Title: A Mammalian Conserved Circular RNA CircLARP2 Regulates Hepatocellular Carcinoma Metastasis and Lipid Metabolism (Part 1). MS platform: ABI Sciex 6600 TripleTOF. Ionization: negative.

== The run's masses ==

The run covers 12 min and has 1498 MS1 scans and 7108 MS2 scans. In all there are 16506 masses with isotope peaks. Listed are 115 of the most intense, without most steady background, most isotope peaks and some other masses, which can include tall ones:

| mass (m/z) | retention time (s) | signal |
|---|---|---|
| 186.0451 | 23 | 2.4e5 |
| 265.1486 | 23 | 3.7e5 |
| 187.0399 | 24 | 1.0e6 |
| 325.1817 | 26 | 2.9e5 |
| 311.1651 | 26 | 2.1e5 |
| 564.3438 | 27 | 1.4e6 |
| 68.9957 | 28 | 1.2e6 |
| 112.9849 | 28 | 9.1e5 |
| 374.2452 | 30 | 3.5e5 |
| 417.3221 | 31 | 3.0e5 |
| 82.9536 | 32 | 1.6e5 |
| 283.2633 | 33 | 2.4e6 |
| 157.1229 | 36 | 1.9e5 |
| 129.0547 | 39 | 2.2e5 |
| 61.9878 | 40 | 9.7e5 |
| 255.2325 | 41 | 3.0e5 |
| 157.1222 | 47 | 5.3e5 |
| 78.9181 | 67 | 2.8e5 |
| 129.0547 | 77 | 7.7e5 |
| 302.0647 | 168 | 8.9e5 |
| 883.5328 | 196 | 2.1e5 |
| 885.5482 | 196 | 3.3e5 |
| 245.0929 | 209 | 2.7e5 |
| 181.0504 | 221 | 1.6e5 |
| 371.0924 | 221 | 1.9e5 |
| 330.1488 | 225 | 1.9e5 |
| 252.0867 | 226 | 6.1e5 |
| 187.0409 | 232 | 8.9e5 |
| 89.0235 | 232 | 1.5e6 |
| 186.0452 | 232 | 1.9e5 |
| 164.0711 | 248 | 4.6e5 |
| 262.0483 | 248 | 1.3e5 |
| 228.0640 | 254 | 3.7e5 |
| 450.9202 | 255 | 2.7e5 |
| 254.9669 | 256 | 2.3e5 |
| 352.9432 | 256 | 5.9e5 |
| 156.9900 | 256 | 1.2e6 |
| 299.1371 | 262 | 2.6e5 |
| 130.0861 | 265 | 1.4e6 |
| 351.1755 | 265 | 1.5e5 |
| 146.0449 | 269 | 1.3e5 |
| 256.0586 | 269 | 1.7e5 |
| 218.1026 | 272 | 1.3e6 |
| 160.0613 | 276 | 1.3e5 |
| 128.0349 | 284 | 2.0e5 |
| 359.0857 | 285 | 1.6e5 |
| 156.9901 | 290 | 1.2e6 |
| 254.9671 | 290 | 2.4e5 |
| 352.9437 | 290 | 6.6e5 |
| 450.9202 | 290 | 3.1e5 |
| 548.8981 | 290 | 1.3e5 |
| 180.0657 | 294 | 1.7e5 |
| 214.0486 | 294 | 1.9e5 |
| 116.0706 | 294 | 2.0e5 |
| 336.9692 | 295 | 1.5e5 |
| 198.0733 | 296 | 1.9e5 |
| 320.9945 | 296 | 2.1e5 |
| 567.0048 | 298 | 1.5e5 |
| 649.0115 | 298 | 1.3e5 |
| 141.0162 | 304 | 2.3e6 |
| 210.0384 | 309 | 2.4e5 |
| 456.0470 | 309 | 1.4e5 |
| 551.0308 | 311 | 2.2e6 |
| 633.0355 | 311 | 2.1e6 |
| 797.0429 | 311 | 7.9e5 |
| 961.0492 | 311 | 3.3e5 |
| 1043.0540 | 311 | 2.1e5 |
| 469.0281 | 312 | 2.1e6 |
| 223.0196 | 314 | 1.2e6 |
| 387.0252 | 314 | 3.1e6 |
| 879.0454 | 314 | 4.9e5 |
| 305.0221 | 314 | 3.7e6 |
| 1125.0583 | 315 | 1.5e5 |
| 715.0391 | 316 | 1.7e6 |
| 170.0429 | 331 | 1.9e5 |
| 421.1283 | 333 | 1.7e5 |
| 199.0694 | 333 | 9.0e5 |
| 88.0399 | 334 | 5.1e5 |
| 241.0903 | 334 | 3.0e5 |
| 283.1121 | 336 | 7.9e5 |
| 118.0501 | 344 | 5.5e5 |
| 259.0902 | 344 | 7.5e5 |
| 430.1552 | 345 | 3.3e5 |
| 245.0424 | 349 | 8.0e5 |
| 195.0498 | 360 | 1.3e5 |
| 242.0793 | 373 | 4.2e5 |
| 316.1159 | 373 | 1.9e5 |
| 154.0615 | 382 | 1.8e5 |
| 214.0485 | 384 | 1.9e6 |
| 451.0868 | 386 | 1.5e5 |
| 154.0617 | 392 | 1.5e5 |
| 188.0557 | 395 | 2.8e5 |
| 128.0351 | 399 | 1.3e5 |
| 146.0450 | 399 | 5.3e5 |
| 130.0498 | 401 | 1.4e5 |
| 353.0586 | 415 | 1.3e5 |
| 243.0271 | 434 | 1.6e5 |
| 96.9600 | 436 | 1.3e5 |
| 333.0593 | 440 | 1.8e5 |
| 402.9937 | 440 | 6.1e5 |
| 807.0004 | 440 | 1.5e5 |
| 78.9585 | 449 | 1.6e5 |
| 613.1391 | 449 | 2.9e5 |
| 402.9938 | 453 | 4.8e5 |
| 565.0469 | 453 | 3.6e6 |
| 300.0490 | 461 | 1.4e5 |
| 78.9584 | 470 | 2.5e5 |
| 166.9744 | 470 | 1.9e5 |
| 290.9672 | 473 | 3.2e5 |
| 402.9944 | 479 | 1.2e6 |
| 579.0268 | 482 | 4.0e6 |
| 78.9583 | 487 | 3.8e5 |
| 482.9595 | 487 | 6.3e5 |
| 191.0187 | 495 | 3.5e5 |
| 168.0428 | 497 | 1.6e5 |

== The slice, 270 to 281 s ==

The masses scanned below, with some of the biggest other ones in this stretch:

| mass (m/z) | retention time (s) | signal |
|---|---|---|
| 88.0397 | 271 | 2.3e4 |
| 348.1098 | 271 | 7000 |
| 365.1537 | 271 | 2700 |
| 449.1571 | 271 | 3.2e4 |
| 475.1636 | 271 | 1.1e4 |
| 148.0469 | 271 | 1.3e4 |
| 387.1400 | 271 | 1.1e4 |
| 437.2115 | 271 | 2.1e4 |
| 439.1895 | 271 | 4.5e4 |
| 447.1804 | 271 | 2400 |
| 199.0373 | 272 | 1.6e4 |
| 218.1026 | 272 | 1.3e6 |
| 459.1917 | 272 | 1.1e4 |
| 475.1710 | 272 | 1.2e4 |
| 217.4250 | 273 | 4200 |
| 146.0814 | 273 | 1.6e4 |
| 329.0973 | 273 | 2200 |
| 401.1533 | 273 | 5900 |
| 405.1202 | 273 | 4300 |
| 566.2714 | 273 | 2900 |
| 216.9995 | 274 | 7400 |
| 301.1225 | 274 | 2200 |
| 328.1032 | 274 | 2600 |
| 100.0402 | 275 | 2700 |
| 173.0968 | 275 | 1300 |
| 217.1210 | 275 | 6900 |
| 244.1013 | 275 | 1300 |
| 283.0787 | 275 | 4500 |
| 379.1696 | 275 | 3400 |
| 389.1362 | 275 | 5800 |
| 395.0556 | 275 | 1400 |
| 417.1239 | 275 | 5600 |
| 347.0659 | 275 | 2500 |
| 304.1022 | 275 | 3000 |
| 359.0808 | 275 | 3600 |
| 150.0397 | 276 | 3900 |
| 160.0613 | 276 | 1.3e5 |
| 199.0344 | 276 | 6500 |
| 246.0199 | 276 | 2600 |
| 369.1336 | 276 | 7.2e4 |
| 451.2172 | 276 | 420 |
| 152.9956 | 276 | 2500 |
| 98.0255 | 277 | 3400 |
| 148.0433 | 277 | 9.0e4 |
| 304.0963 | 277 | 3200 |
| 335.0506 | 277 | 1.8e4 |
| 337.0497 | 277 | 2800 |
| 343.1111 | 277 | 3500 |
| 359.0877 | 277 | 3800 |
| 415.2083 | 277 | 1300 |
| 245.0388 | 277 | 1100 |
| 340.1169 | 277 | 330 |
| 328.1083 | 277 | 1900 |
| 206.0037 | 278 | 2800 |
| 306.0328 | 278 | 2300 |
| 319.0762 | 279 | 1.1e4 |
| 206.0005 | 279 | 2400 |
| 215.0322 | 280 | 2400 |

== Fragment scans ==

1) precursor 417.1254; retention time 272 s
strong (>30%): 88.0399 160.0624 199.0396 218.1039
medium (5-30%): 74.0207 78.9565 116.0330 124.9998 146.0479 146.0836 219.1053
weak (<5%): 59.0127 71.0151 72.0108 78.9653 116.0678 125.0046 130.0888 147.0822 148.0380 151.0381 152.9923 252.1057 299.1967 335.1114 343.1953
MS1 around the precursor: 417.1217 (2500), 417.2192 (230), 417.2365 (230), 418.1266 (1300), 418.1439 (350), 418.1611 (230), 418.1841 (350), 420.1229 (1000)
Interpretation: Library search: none. Formula: undetermined. Low-mass fragments fit 88.0399 C3H6NO2-.

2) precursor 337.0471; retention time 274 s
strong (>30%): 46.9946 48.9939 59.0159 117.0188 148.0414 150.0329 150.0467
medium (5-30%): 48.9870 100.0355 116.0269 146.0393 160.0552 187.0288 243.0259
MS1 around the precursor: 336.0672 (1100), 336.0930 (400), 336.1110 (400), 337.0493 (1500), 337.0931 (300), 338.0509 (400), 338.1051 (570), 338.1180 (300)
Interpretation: Best ion formula, uncertain: C10H14N2O9P-. A better scan would help confirm this.
Chance of each structure for C10H15N2O9P [M-H]-:
- COC1C(O)C(COP(=O)(O)O)OC1n1ccc(=O)[nH]c1=O 0.10
- not listed 0.90

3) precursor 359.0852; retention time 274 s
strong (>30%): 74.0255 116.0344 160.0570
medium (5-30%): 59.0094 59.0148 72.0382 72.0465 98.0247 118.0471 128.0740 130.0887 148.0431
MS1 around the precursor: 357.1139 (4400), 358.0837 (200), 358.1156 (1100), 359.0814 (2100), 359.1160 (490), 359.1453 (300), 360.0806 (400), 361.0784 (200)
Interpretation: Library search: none. Formula: undetermined. Low-mass fragments fit 116.0344 C4H6NO3-, 98.0247 C4H4NO2-, 74.0255 C2H4NO2-, 72.0465 C3H6NO-, 59.0148 C2H3O2-. Often a marker: 74.0255 (glycinate); isomers are possible.

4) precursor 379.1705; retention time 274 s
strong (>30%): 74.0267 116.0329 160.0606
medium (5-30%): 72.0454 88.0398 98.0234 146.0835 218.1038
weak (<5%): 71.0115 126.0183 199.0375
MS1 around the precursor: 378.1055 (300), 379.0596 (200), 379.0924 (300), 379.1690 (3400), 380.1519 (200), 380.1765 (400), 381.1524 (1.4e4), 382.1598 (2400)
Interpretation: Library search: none. Formula: undetermined. Low-mass fragments fit 88.0398 C3H6NO2-, 72.0454 C3H6NO-.

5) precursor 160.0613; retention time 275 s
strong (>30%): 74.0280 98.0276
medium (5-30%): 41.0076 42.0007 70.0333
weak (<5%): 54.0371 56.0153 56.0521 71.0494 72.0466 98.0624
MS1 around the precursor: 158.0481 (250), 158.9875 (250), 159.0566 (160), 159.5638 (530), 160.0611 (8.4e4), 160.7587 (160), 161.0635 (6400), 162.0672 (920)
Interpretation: Composition C6H10NO4-; not identified further. A better scan would help confirm this. Some main peaks are unassigned, so the spectrum may be mixed.

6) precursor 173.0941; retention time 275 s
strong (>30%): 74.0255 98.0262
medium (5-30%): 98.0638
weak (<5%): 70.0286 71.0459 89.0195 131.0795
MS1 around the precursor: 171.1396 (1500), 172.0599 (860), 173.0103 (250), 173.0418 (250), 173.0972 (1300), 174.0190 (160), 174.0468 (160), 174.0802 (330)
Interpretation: Assigned ions: 74.0255 C2H4NO2-, 70.0286 C3H4NO-. Best ion formula, uncertain: C7H13N2O3-.

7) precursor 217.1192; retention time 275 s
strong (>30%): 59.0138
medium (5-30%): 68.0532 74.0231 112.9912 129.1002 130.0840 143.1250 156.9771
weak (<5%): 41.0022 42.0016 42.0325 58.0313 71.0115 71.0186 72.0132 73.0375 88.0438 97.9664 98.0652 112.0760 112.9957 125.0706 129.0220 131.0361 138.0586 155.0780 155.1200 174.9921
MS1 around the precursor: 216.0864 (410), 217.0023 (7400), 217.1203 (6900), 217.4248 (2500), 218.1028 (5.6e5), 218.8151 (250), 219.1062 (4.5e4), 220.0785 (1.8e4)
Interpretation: Peaks explained: 125.0706 C6H9N2O-, 59.0138 C2H3O2-. Ion C9H17N2O4-, likely [M-H]- of C9H18N2O4; structure open. The spectrum may be mixed.

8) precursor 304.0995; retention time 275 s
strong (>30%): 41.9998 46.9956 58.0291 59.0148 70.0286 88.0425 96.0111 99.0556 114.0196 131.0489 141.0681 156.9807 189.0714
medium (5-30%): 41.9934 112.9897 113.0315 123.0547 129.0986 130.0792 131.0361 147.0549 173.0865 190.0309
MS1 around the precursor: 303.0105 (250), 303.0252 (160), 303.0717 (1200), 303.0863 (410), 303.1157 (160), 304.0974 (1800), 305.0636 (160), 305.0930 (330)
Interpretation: Peaks explained: 189.0714 C7H13N2O2S-, 141.0681 C6H9N2O2-, 114.0196 C4H4NO3-, 99.0556 C4H7N2O-, 96.0111 CH6NO2S-, 41.9998 CNO-. Tentatively N(alpha)-acetyl-methionyl-asparagine, CSCCC(NC(C)=O)C(=O)NC(CC(N)=O)C(=O)O or a related isomer (C11H19N3O5S, [M-H]-). Likely class: Carboxylic acids and derivatives.
Chance of each structure for C11H19N3O5S [M-H]-:
- N(alpha)-acetyl-methionyl-asparagine, CSCCC(NC(C)=O)C(=O)NC(CC(N)=O)C(=O)O 0.41
- not listed 0.59

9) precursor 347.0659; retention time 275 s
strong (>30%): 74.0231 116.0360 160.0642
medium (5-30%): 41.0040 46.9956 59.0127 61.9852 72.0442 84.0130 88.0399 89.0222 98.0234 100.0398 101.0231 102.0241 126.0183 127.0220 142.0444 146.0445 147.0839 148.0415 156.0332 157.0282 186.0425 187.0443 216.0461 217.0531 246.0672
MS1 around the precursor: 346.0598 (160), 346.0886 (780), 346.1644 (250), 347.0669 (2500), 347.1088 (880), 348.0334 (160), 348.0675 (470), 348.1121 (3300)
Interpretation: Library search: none. Candidate ion formulas, none certain: C11H15N4O7S-, score 0.27. Low-mass fragments fit 88.0399 C3H6NO2-, 72.0442 C3H6NO-, 59.0127 C2H3O2-, 41.0040 C2HO-.

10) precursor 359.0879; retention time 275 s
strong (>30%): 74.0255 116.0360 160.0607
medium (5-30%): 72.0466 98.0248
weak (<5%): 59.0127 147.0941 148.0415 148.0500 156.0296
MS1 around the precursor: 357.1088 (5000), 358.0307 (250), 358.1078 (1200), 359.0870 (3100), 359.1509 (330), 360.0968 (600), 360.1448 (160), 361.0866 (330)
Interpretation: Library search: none. Candidate ion formulas, none certain: C17H15N2O7-, score 0.61. If right, neutral C17H16N2O7, [M-H]-. Under C17H15N2O7-: fragment formulas: 147.0941 C9H11N2-, 116.0360 C4H6NO3-, 98.0248 C4H4NO2-, 74.0255 C2H4NO2-, 72.0466 C3H6NO-, 59.0127 C2H3O2-.

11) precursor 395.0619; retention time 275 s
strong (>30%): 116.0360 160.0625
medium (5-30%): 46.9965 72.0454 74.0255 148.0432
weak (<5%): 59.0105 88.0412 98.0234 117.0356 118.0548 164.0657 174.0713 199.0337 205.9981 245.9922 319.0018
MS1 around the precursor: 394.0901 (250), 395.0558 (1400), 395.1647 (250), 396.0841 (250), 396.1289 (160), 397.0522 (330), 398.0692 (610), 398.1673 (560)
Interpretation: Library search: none. Formula: undetermined. Low-mass fragments fit 74.0255 C2H4NO2-, 72.0454 C3H6NO-.

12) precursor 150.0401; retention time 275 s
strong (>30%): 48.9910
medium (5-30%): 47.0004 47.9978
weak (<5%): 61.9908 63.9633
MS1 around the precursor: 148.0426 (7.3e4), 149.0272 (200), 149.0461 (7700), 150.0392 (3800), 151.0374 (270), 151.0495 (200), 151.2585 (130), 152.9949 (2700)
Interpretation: Best ion formula, uncertain: C4H8NO5-. A better scan would help confirm this. Some main peaks are unassigned, so the spectrum may be mixed.

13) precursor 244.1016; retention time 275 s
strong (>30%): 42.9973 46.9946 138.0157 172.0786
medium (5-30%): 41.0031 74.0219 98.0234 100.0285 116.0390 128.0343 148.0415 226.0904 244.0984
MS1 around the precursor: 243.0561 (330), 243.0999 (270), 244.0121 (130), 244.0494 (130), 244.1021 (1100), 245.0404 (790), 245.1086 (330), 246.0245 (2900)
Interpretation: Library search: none. Formula: undetermined. Mass differences fit H2O to 226.0904. Low-mass fragments fit 41.0031 C2HO-.

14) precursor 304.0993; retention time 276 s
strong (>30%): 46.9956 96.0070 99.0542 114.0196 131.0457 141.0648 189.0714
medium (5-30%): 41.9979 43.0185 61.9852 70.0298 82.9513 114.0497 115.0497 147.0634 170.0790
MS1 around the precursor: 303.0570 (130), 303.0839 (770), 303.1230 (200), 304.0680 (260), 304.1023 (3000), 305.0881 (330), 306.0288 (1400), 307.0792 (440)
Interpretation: Peaks explained: 189.0714 C7H13N2O2S-, 131.0457 C4H7N2O3-, 114.0196 C4H4NO3-, 46.9956 CH3S-. Likely N(alpha)-acetyl-methionyl-asparagine, CSCCC(NC(C)=O)C(=O)NC(CC(N)=O)C(=O)O or a close isomer (C11H19N3O5S, [M-H]-). Likely class: Carboxylic acids and derivatives.

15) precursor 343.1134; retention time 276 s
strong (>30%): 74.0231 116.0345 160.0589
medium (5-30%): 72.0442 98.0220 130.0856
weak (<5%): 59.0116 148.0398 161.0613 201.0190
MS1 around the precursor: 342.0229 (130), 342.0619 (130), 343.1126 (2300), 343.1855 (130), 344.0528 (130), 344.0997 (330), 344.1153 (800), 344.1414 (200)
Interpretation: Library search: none. Formula: undetermined. Low-mass fragments fit 116.0345 C4H6NO3-, 72.0442 C3H6NO-.

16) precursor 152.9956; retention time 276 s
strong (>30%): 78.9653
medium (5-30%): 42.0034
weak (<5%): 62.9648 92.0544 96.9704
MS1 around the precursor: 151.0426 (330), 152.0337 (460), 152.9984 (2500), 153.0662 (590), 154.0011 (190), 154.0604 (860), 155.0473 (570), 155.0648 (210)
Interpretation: Best ion formula, uncertain: C3H6O5P-. Some main peaks are unassigned, so the spectrum may be mixed.

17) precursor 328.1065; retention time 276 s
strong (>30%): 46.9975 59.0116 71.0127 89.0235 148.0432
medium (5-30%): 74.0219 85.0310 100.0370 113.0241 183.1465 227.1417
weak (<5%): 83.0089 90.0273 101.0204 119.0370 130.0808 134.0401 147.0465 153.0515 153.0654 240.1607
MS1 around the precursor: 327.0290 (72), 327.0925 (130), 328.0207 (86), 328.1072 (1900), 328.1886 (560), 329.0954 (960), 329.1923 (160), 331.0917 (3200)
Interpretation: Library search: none. Formula: undetermined. Mass differences fit C6H12O6 to 148.0432. Low-mass fragments fit 89.0235 C3H5O3-, 71.0127 C3H3O2-. Often a marker: 89.0235 (lactate); isomers are possible.

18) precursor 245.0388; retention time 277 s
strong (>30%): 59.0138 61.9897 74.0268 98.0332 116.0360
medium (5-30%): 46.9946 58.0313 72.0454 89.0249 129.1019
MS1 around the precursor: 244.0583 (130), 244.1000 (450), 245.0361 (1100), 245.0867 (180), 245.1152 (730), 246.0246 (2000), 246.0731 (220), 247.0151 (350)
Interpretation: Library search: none. Formula: undetermined. Low-mass fragments fit 89.0249 C3H5O3-, 59.0138 C2H3O2-. Often a marker: 89.0249 (lactate); isomers are possible.

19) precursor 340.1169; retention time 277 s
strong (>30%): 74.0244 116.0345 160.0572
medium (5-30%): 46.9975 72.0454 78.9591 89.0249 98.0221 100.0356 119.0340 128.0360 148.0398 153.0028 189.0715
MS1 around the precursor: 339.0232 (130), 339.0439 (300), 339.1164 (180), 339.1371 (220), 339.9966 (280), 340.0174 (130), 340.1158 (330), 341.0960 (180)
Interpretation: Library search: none. Formula: undetermined. Low-mass fragments fit 116.0345 C4H6NO3-, 89.0249 C3H5O3-, 74.0244 C2H4NO2-, 72.0454 C3H6NO-. Often a marker: 74.0244 (glycinate); isomers are possible. The spectrum may be mixed.

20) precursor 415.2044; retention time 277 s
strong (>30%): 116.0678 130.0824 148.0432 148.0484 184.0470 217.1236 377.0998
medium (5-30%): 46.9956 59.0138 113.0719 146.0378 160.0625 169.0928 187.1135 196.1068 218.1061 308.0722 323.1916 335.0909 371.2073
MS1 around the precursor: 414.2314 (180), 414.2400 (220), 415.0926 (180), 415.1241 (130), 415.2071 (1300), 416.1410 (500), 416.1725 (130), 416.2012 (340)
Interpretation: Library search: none. Formula: undetermined. Low-mass fragments fit 113.0719 C5H9N2O-, 59.0138 C2H3O2-.

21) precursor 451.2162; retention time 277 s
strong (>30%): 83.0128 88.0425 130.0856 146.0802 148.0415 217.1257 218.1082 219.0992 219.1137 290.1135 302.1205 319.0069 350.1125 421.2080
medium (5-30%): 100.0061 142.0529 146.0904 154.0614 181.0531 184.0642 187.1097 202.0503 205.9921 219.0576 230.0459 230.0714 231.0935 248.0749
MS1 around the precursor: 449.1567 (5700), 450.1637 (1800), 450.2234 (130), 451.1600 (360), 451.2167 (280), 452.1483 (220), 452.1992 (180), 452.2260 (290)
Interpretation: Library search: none. Formula: undetermined. Mass differences fit CH2O to 421.2080. The spectrum may be mixed.

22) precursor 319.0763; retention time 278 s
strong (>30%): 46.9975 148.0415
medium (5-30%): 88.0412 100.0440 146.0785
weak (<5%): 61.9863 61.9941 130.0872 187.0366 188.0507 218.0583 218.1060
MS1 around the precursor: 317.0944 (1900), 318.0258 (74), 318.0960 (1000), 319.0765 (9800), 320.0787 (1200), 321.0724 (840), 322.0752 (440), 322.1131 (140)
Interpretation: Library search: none. Candidate ion formulas, none certain: C15H15N2O4S-, score 0.70. If right, neutral C15H16N2O4S, [M-H]-. Low-mass fragments fit 88.0412 C3H6NO2-.

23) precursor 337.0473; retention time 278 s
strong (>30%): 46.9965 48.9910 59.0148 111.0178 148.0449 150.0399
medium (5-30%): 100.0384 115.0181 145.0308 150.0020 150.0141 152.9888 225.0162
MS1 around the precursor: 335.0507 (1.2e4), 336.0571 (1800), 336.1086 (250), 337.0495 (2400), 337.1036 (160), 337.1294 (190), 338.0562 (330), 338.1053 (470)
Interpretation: Best ion formula, uncertain: C10H14N2O9P-. A better scan would help confirm this.
Chance of each structure for C10H15N2O9P [M-H]-:
- COC1C(O)C(COP(=O)(O)O)OC1n1ccc(=O)[nH]c1=O 0.10
- not listed 0.90

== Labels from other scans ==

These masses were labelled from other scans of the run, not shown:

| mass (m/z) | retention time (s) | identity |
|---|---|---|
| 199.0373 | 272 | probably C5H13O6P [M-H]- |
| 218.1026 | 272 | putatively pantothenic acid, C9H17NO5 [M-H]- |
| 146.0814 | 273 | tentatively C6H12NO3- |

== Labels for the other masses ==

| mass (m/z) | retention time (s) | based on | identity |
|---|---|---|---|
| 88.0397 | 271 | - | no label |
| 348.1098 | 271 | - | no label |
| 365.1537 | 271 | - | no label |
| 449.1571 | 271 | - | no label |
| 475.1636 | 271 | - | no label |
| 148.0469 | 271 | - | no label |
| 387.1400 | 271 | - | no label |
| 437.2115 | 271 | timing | probably [2M-H]- of the molecule that gives 218.1026 (putatively pantothenic acid) |
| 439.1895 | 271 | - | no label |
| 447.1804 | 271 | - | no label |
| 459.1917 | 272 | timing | probably [2M+Na-2H]- of the molecule that gives 218.1026 (putatively pantothenic acid) |
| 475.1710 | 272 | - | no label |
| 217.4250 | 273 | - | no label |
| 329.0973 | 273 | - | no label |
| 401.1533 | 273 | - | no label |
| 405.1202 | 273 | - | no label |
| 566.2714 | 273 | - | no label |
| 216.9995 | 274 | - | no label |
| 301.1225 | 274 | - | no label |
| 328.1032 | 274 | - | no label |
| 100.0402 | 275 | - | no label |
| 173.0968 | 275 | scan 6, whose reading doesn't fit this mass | no label |
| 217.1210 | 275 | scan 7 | probably C9H18N2O4 [M-H]- (the spectrum may be mixed) |
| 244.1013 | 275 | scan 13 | no label |
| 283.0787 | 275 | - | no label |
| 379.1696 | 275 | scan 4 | no label |
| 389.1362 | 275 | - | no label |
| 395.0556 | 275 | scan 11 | no label |
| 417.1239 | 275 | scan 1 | no label |
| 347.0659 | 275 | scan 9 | no label |
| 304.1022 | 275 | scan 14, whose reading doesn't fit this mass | no label |
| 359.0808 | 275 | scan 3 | no label |
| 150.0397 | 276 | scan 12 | tentatively C4H8NO5- (the spectrum may be mixed) |
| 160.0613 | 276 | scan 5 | probably C6H10NO4- (the spectrum may be mixed) |
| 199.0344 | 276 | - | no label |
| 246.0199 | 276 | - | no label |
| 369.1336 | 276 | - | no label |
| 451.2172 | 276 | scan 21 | no label |
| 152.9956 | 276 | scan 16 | tentatively C3H6O5P- (the spectrum may be mixed) |
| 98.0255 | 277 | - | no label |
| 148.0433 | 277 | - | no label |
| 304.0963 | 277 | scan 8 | tentatively N(alpha)-acetyl-methionyl-asparagine or an isomer, C11H19N3O5S [M-H]- |
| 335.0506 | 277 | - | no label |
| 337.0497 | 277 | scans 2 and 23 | tentatively C10H14N2O9P- |
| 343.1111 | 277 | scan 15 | no label |
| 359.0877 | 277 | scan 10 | no label |
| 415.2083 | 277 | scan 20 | no label |
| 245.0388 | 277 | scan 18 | no label |
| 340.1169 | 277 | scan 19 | no label |
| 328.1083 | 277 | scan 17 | no label |
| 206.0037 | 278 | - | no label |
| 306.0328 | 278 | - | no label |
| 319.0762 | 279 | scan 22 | no label |
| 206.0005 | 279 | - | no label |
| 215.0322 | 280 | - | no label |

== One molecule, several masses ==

- At 272 s, 3 masses probably come from one molecule, putatively pantothenic acid (C9H17NO5): 218.1026 [M-H]-, 437.2115 [2M-H]- and 459.1917 [2M+Na-2H]-.